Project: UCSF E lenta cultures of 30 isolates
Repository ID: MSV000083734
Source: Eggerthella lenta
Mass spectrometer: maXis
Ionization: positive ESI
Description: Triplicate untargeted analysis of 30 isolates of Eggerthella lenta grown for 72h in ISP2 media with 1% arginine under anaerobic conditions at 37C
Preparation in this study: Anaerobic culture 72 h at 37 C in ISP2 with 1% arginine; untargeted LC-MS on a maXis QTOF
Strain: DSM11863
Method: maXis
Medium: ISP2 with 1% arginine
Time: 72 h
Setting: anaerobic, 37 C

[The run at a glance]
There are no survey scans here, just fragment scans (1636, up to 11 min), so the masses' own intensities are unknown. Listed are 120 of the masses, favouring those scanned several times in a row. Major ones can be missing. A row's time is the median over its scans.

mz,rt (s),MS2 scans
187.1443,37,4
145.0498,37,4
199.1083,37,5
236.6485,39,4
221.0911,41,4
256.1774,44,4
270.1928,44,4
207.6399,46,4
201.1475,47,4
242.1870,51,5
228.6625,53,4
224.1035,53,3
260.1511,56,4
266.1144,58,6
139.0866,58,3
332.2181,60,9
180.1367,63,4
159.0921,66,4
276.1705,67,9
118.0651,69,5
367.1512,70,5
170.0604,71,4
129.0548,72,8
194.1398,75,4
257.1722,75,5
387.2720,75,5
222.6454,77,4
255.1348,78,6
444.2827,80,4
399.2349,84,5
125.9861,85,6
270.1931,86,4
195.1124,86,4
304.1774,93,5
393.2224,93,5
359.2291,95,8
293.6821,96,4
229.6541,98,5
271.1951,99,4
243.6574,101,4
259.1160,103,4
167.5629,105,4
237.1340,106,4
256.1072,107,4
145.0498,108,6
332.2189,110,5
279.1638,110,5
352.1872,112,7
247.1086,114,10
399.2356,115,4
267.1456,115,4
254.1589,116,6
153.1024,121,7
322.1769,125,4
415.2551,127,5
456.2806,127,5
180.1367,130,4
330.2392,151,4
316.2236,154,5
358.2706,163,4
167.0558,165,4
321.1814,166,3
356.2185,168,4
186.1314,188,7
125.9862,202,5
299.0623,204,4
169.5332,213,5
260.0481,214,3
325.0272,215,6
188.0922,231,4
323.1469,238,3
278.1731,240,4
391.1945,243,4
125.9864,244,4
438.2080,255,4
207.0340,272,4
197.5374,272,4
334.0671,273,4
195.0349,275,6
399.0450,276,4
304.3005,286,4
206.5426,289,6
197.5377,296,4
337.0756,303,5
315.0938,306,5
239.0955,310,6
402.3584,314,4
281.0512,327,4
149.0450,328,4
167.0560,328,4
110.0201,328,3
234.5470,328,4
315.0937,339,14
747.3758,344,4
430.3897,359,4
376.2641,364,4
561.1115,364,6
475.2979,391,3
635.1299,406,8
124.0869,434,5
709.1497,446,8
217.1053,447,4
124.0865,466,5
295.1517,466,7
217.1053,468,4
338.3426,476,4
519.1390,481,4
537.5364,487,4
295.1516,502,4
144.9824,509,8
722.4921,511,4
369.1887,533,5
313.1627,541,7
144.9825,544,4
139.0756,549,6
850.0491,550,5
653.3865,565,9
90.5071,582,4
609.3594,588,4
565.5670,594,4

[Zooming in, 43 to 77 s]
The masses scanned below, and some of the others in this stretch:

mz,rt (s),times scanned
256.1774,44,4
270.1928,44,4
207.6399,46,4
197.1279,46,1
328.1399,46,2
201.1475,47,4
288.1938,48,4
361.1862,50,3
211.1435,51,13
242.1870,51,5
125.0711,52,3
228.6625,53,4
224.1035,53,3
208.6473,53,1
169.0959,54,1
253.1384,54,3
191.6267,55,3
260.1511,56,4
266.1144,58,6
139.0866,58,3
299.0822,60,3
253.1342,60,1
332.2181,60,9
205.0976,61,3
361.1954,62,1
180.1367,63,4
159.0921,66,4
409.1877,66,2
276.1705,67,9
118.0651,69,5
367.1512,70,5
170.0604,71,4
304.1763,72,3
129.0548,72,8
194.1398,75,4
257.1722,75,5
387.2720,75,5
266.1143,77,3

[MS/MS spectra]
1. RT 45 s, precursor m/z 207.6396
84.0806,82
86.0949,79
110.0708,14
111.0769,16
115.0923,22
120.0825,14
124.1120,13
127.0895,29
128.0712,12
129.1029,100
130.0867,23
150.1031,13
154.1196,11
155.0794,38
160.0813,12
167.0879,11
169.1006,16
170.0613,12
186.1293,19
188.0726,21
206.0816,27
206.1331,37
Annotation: No formula scored well. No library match.

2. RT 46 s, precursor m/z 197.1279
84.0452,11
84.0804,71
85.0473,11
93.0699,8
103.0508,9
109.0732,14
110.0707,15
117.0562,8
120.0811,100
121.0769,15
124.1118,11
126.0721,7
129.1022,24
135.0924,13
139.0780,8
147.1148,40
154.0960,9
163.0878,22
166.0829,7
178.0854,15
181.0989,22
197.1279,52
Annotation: Composition C10H17N2O2+; not identified further. A better scan would help confirm this.
Peaks: 84.0452 C4H6NO+ | 84.0804 C5H10N+ | 93.0699 C7H9+ | 103.0508 C3H7N2O2+ loss of C7H10 | 120.0811 C8H10N+ loss of C2H7NO2 | 121.0769 C7H9N2+ loss of C3H8O2 | 124.1118 C8H14N+ loss of C2H3NO2 | 129.1022 C6H13N2O+ loss of C4H4O | 135.0924 C8H11N2+ loss of C2H6O2 | 163.0878 C9H11N2O+ | 197.1279 precursor

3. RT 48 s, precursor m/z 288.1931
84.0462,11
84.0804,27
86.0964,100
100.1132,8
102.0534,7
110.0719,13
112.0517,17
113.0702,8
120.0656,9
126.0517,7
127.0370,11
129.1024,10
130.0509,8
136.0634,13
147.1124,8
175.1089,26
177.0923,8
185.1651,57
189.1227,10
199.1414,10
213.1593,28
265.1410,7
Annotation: Best ion formula, uncertain: C13H26N3O4+.
Peaks: 84.0804 C5H10N+ | 86.0964 C5H12N+ | 100.1132 C6H14N+ | 110.0719 C5H8N3+ | 112.0517 C4H6N3O+ | 113.0702 C5H9N2O+ | 120.0656 C4H10NO3+ | 127.0370 C4H5N3O2+• | 129.1024 C6H13N2O+ | 130.0509 C5H8NO3+ | 136.0634 C7H8N2O+• | 147.1124 C6H15N2O2+ | 175.1089 C7H15N2O3+ | 177.0923 C11H13O2+ | 185.1651 C10H21N2O+ | 189.1227 C8H17N2O3+ loss of C5H9NO | 213.1593 C11H21N2O2+ loss of C2H5NO2

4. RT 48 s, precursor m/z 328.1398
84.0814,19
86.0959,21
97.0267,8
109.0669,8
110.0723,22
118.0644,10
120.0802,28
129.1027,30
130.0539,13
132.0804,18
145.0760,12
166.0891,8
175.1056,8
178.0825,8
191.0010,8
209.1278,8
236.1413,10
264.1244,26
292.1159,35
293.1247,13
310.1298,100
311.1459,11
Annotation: Best ion formula, uncertain: C15H22NO7+.
Peaks: 84.0814 C5H10N+ | 86.0959 C5H12N+ | 118.0644 C8H8N+ | 120.0802 C8H10N+ | 132.0804 C9H10N+ | 264.1244 C14H18NO4+ loss of CH2O2 + H2O | 293.1247 C15H19NO5+• | 310.1298 C15H20NO6+ loss of H2O

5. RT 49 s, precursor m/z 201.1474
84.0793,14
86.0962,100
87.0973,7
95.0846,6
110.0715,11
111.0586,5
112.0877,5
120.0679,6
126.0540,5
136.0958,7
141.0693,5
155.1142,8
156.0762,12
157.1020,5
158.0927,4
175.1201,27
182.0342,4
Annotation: No formula scored well. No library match.

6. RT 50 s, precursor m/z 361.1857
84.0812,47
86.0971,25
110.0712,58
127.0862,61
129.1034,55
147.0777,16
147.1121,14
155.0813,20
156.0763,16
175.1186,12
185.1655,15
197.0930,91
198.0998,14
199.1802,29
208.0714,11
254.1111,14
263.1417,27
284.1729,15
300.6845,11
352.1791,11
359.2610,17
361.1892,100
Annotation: By mass alone: 156.0763 C6H10N3O2+, 147.1121 C6H15N2O2+, 129.1034 C6H13N2O+, 110.0712 C5H8N3+, 86.0971 C5H12N+, 84.0812 C5H10N+. No formula scored well. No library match.

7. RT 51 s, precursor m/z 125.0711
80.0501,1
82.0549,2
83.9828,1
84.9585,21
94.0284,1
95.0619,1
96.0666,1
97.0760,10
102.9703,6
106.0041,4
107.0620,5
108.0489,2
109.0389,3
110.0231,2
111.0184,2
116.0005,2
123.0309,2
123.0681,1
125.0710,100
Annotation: C6H9N2O+; most likely C6H8N2O as [M+H]+. No structure assigned.

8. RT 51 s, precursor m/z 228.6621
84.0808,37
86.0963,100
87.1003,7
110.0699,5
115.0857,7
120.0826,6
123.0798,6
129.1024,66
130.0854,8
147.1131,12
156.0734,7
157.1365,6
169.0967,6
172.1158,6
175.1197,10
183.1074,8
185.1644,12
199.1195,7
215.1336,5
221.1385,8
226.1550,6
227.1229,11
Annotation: No formula scored well. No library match.

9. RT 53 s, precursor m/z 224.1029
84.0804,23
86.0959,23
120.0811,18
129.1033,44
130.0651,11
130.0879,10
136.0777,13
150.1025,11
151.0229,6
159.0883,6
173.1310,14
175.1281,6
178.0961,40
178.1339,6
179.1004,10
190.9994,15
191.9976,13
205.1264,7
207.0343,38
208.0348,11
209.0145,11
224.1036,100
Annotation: C10H14N3O3+; most likely C10H13N3O3 as [M+H]+. No structure assigned.

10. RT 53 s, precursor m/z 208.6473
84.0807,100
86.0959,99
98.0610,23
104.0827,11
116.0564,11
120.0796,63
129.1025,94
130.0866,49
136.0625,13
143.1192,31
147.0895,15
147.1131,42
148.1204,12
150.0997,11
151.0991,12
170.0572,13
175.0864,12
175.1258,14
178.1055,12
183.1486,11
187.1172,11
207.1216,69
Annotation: No formula scored well. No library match.

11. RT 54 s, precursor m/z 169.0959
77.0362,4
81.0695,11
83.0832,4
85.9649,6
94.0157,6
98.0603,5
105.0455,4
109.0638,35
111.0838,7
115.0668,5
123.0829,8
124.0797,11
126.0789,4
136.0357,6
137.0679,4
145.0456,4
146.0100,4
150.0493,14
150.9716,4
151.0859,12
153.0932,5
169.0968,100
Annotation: Mass differences fit H2O to 151.0859. By mass alone: 81.0695 C6H9+. No formula scored well. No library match.

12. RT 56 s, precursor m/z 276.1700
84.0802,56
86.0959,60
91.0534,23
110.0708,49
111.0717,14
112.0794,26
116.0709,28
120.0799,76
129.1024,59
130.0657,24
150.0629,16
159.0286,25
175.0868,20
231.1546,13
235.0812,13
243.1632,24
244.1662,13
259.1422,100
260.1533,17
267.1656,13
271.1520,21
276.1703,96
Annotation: Best ion formula, uncertain: C15H22N3O2+. A better scan would help confirm this.

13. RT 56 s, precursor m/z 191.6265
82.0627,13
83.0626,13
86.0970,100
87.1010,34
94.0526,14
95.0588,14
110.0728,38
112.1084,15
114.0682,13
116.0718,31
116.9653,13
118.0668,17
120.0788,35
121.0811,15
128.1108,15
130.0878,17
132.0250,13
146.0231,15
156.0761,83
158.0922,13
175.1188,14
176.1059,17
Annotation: No formula scored well. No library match.

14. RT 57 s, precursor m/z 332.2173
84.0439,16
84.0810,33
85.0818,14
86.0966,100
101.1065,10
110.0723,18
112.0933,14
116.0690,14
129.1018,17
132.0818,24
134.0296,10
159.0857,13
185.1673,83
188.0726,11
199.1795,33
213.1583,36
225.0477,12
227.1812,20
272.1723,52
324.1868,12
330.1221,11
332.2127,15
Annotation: Best ion formula, uncertain: C15H30N3O5+. A better scan would help confirm this.

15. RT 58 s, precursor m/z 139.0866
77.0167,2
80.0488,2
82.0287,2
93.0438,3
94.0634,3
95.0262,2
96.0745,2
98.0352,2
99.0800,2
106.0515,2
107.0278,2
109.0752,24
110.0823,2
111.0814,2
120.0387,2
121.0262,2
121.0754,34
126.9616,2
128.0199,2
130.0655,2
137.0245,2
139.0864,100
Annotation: C7H11N2O+; most likely C7H10N2O as [M+H]+. No structure assigned. A better scan would help confirm this.
Peaks: 80.0488 C5H6N+ loss of C2H5NO | 82.0287 C4H4NO+ loss of C3H7N | 99.0800 C6H11O+ loss of CN2 | 121.0754 C7H9N2+ loss of H2O | 139.0864 precursor
Candidates for C7H10N2O [M+H]+, with the chance of each: 2-(3-methylpyrazin-2-yl)ethanol, Cc1nccnc1CCO, p=0.27 | 2-(6-methylpyrazin-2-yl)ethanol, Cc1cncc(CCO)n1, p=0.19 | 2-(5-methylpyrazin-2-yl)ethanol, Cc1cnc(CCO)cn1, p=0.04 | 3-(2-methyl-1H-imidazol-5-yl)prop-2-en-1-ol, Cc1ncc(C=CCO)[nH]1, p=0.03 | not listed, p=0.47

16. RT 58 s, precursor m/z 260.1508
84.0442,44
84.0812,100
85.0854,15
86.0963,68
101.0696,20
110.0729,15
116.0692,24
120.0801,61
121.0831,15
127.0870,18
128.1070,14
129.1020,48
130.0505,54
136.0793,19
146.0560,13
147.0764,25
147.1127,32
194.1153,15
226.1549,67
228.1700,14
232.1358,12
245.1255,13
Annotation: Best ion formula, uncertain: C12H22NO5+. The call may need more than this one scan.
Peaks: 84.0442 C4H6NO+ | 84.0812 C5H10N+ | 86.0963 C5H12N+ | 120.0801 C8H10N+ | 128.1070 C7H14NO+ | 130.0505 C5H8NO3+

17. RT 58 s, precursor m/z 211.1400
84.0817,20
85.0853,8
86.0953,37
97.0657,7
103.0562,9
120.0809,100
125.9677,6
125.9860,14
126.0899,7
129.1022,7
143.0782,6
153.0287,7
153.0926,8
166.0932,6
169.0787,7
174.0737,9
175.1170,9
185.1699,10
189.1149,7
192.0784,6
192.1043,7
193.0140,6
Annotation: No formula scored well. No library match.

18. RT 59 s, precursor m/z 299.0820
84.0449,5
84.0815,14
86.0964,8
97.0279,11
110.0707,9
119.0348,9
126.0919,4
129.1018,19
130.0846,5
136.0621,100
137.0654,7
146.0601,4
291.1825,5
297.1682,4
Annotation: Best ion formula, uncertain: C11H15N4O4S+. The call may need more than this one scan.

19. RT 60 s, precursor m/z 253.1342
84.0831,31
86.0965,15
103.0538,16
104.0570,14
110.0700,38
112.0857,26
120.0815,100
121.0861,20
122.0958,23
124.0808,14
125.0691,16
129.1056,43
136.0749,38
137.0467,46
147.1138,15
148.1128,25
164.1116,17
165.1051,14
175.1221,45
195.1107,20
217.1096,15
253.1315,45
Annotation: Best ion formula, uncertain: C16H17N2O+.

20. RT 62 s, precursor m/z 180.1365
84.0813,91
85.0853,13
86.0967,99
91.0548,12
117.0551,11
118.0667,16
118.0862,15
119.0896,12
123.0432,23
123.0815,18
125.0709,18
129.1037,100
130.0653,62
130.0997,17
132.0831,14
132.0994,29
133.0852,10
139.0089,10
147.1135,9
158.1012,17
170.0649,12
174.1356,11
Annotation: By mass alone: 86.0967 C5H12N+, 84.0813 C5H10N+. No formula scored well. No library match.

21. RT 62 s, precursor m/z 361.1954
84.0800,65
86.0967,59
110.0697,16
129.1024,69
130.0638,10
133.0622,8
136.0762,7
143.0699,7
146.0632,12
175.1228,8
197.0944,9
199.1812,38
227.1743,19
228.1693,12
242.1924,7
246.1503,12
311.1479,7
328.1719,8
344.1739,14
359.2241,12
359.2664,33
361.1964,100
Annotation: By mass alone: 86.0967 C5H12N+, 84.0800 C5H10N+. Candidate ion formulas, none certain: C20H29N2O2S+, score 0.10. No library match.

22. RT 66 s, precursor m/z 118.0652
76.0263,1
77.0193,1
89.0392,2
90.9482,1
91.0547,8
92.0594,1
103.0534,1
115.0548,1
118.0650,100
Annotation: Composition C8H8N+; not identified further. A better scan would help confirm this.
Peaks: 89.0392 C7H5+ loss of CH3N | 91.0547 C7H7+ loss of HCN | 118.0650 precursor

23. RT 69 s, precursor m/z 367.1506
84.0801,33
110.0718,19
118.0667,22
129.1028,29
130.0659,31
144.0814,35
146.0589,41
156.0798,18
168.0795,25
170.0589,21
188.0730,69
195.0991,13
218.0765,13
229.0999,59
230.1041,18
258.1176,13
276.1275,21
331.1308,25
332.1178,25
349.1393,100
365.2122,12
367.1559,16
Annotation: Composition C17H23N2O7+; not identified further. A better scan would help confirm this.

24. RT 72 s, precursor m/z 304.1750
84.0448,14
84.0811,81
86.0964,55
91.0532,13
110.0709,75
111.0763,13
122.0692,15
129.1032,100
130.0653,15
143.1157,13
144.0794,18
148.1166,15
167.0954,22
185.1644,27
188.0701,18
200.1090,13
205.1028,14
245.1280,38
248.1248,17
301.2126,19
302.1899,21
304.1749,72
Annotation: Best ion formula, uncertain: C14H26NO6+. The call may need more than this one scan.

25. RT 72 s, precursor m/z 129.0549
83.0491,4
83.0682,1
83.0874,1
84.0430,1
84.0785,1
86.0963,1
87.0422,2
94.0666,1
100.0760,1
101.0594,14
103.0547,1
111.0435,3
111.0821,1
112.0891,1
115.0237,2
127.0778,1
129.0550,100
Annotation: C6H9O3+; most likely C6H8O3 as [M+H]+. No structure assigned. A better scan would help confirm this.
Peaks: 83.0491 C5H7O+ loss of CH2O2 | 101.0594 C5H9O2+ loss of CO | 111.0435 C6H7O2+ loss of H2O | 129.0550 precursor
Candidates for C6H8O3 [M+H]+, with the chance of each: 5-hydroxy-4-methylpent-4-ene-2,3-dione, CC(=O)C(=O)C(C)=CO, p=0.13 | 5-hydroxy-6-methyl-4H-pyran-3-one, CC1=C(O)CC(=O)CO1, p=0.07 | Furaneol, CC1=C(O)C(=O)C(C)O1, p=0.05 | not listed, p=0.75

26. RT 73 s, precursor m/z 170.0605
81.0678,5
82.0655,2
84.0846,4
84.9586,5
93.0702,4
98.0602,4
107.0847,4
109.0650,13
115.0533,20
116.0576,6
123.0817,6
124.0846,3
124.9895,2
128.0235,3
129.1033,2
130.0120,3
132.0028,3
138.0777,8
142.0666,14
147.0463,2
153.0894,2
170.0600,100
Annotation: Composition C11H8NO+; not identified further. A better scan would help confirm this.

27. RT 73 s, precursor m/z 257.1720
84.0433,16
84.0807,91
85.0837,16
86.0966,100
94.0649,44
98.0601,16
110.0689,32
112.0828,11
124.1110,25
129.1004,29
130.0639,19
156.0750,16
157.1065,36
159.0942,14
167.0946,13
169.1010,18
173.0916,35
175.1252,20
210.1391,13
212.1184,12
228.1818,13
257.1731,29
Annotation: By mass alone: 94.0649 C6H8N+, 86.0966 C5H12N+, 84.0807 C5H10N+. No formula scored well. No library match.

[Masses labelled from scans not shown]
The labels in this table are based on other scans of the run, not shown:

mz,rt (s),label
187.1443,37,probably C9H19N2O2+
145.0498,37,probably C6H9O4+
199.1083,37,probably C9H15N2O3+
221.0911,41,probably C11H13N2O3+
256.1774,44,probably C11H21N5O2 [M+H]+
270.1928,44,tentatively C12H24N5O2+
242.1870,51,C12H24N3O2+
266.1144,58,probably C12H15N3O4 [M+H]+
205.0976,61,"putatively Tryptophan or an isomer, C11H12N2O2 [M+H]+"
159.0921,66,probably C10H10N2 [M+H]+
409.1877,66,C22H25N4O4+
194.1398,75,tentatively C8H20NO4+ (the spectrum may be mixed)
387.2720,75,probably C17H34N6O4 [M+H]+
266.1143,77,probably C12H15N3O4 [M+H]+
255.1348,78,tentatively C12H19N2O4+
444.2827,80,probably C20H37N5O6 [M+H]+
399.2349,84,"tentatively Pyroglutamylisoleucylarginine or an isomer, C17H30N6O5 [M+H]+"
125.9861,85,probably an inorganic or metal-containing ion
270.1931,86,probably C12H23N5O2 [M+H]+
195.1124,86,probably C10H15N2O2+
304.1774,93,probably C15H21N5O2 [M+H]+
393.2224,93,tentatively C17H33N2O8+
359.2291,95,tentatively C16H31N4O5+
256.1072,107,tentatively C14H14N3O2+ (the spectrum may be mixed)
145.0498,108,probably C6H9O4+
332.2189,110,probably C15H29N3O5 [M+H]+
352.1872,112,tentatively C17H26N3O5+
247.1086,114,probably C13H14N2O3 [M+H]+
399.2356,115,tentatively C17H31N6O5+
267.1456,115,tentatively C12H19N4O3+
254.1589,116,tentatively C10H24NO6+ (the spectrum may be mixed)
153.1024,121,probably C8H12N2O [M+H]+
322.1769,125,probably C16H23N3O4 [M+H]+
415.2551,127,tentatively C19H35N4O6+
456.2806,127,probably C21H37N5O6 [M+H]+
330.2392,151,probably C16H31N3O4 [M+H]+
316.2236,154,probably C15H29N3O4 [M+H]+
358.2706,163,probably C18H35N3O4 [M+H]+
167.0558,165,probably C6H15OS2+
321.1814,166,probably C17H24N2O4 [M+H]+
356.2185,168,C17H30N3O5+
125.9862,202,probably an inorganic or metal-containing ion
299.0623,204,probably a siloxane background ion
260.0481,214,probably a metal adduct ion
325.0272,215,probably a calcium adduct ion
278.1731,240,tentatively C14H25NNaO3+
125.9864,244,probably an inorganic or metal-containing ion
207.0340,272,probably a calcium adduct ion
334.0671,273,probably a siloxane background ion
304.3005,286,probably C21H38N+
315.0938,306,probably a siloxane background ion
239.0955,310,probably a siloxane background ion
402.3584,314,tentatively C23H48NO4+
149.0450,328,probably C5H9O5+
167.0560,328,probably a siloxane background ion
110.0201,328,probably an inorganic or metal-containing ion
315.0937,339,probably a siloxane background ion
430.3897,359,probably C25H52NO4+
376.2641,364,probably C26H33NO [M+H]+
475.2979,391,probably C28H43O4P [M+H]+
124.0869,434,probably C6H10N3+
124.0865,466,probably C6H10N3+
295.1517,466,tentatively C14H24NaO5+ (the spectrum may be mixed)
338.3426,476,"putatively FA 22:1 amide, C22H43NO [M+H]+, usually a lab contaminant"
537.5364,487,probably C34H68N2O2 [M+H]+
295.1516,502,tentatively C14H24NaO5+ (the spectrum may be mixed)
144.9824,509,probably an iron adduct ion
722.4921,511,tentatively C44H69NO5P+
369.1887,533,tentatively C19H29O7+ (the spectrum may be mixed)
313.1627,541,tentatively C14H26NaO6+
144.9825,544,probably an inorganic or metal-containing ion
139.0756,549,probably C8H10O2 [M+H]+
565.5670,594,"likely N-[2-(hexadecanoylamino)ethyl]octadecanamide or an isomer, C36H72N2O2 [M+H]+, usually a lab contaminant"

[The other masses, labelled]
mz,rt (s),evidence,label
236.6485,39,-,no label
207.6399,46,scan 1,no label
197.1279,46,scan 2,probably C10H17N2O2+
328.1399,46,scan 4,tentatively C15H22NO7+
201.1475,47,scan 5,no label
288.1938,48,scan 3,tentatively C13H26N3O4+
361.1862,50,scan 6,no label
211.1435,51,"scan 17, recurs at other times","no label (perhaps background, or a peak's tail)"
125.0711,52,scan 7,probably C6H8N2O [M+H]+
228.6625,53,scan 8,no label
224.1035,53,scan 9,probably C10H13N3O3 [M+H]+
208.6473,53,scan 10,no label
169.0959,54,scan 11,no label
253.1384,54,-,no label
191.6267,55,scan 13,no label
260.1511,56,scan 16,tentatively C12H22NO5+
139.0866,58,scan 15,probably C7H10N2O [M+H]+
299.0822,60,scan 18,tentatively C11H15N4O4S+
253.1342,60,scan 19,tentatively C16H17N2O+
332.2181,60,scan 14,tentatively C15H30N3O5+
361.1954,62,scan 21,no label
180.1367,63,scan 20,no label
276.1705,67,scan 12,tentatively C15H22N3O2+
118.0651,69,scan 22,probably C8H8N+
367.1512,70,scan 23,probably C17H23N2O7+
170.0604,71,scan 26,probably C11H8NO+
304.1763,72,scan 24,tentatively C14H26NO6+
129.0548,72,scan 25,probably C6H8O3 [M+H]+
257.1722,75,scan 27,no label
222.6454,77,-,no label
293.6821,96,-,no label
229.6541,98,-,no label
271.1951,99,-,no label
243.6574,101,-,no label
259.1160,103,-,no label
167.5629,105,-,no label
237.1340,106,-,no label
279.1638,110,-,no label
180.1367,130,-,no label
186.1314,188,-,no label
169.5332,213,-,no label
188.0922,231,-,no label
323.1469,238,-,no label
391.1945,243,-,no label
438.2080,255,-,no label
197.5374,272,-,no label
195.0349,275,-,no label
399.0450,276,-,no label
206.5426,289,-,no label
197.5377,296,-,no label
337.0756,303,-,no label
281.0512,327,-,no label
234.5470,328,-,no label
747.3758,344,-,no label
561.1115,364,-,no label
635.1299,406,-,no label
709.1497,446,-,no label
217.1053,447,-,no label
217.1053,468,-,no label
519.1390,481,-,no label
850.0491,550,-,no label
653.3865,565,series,"probably a PEG-type polymer or detergent, one of a series with steps of C2H4O"
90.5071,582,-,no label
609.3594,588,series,"probably a PEG-type polymer or detergent, one of a series with steps of C2H4O"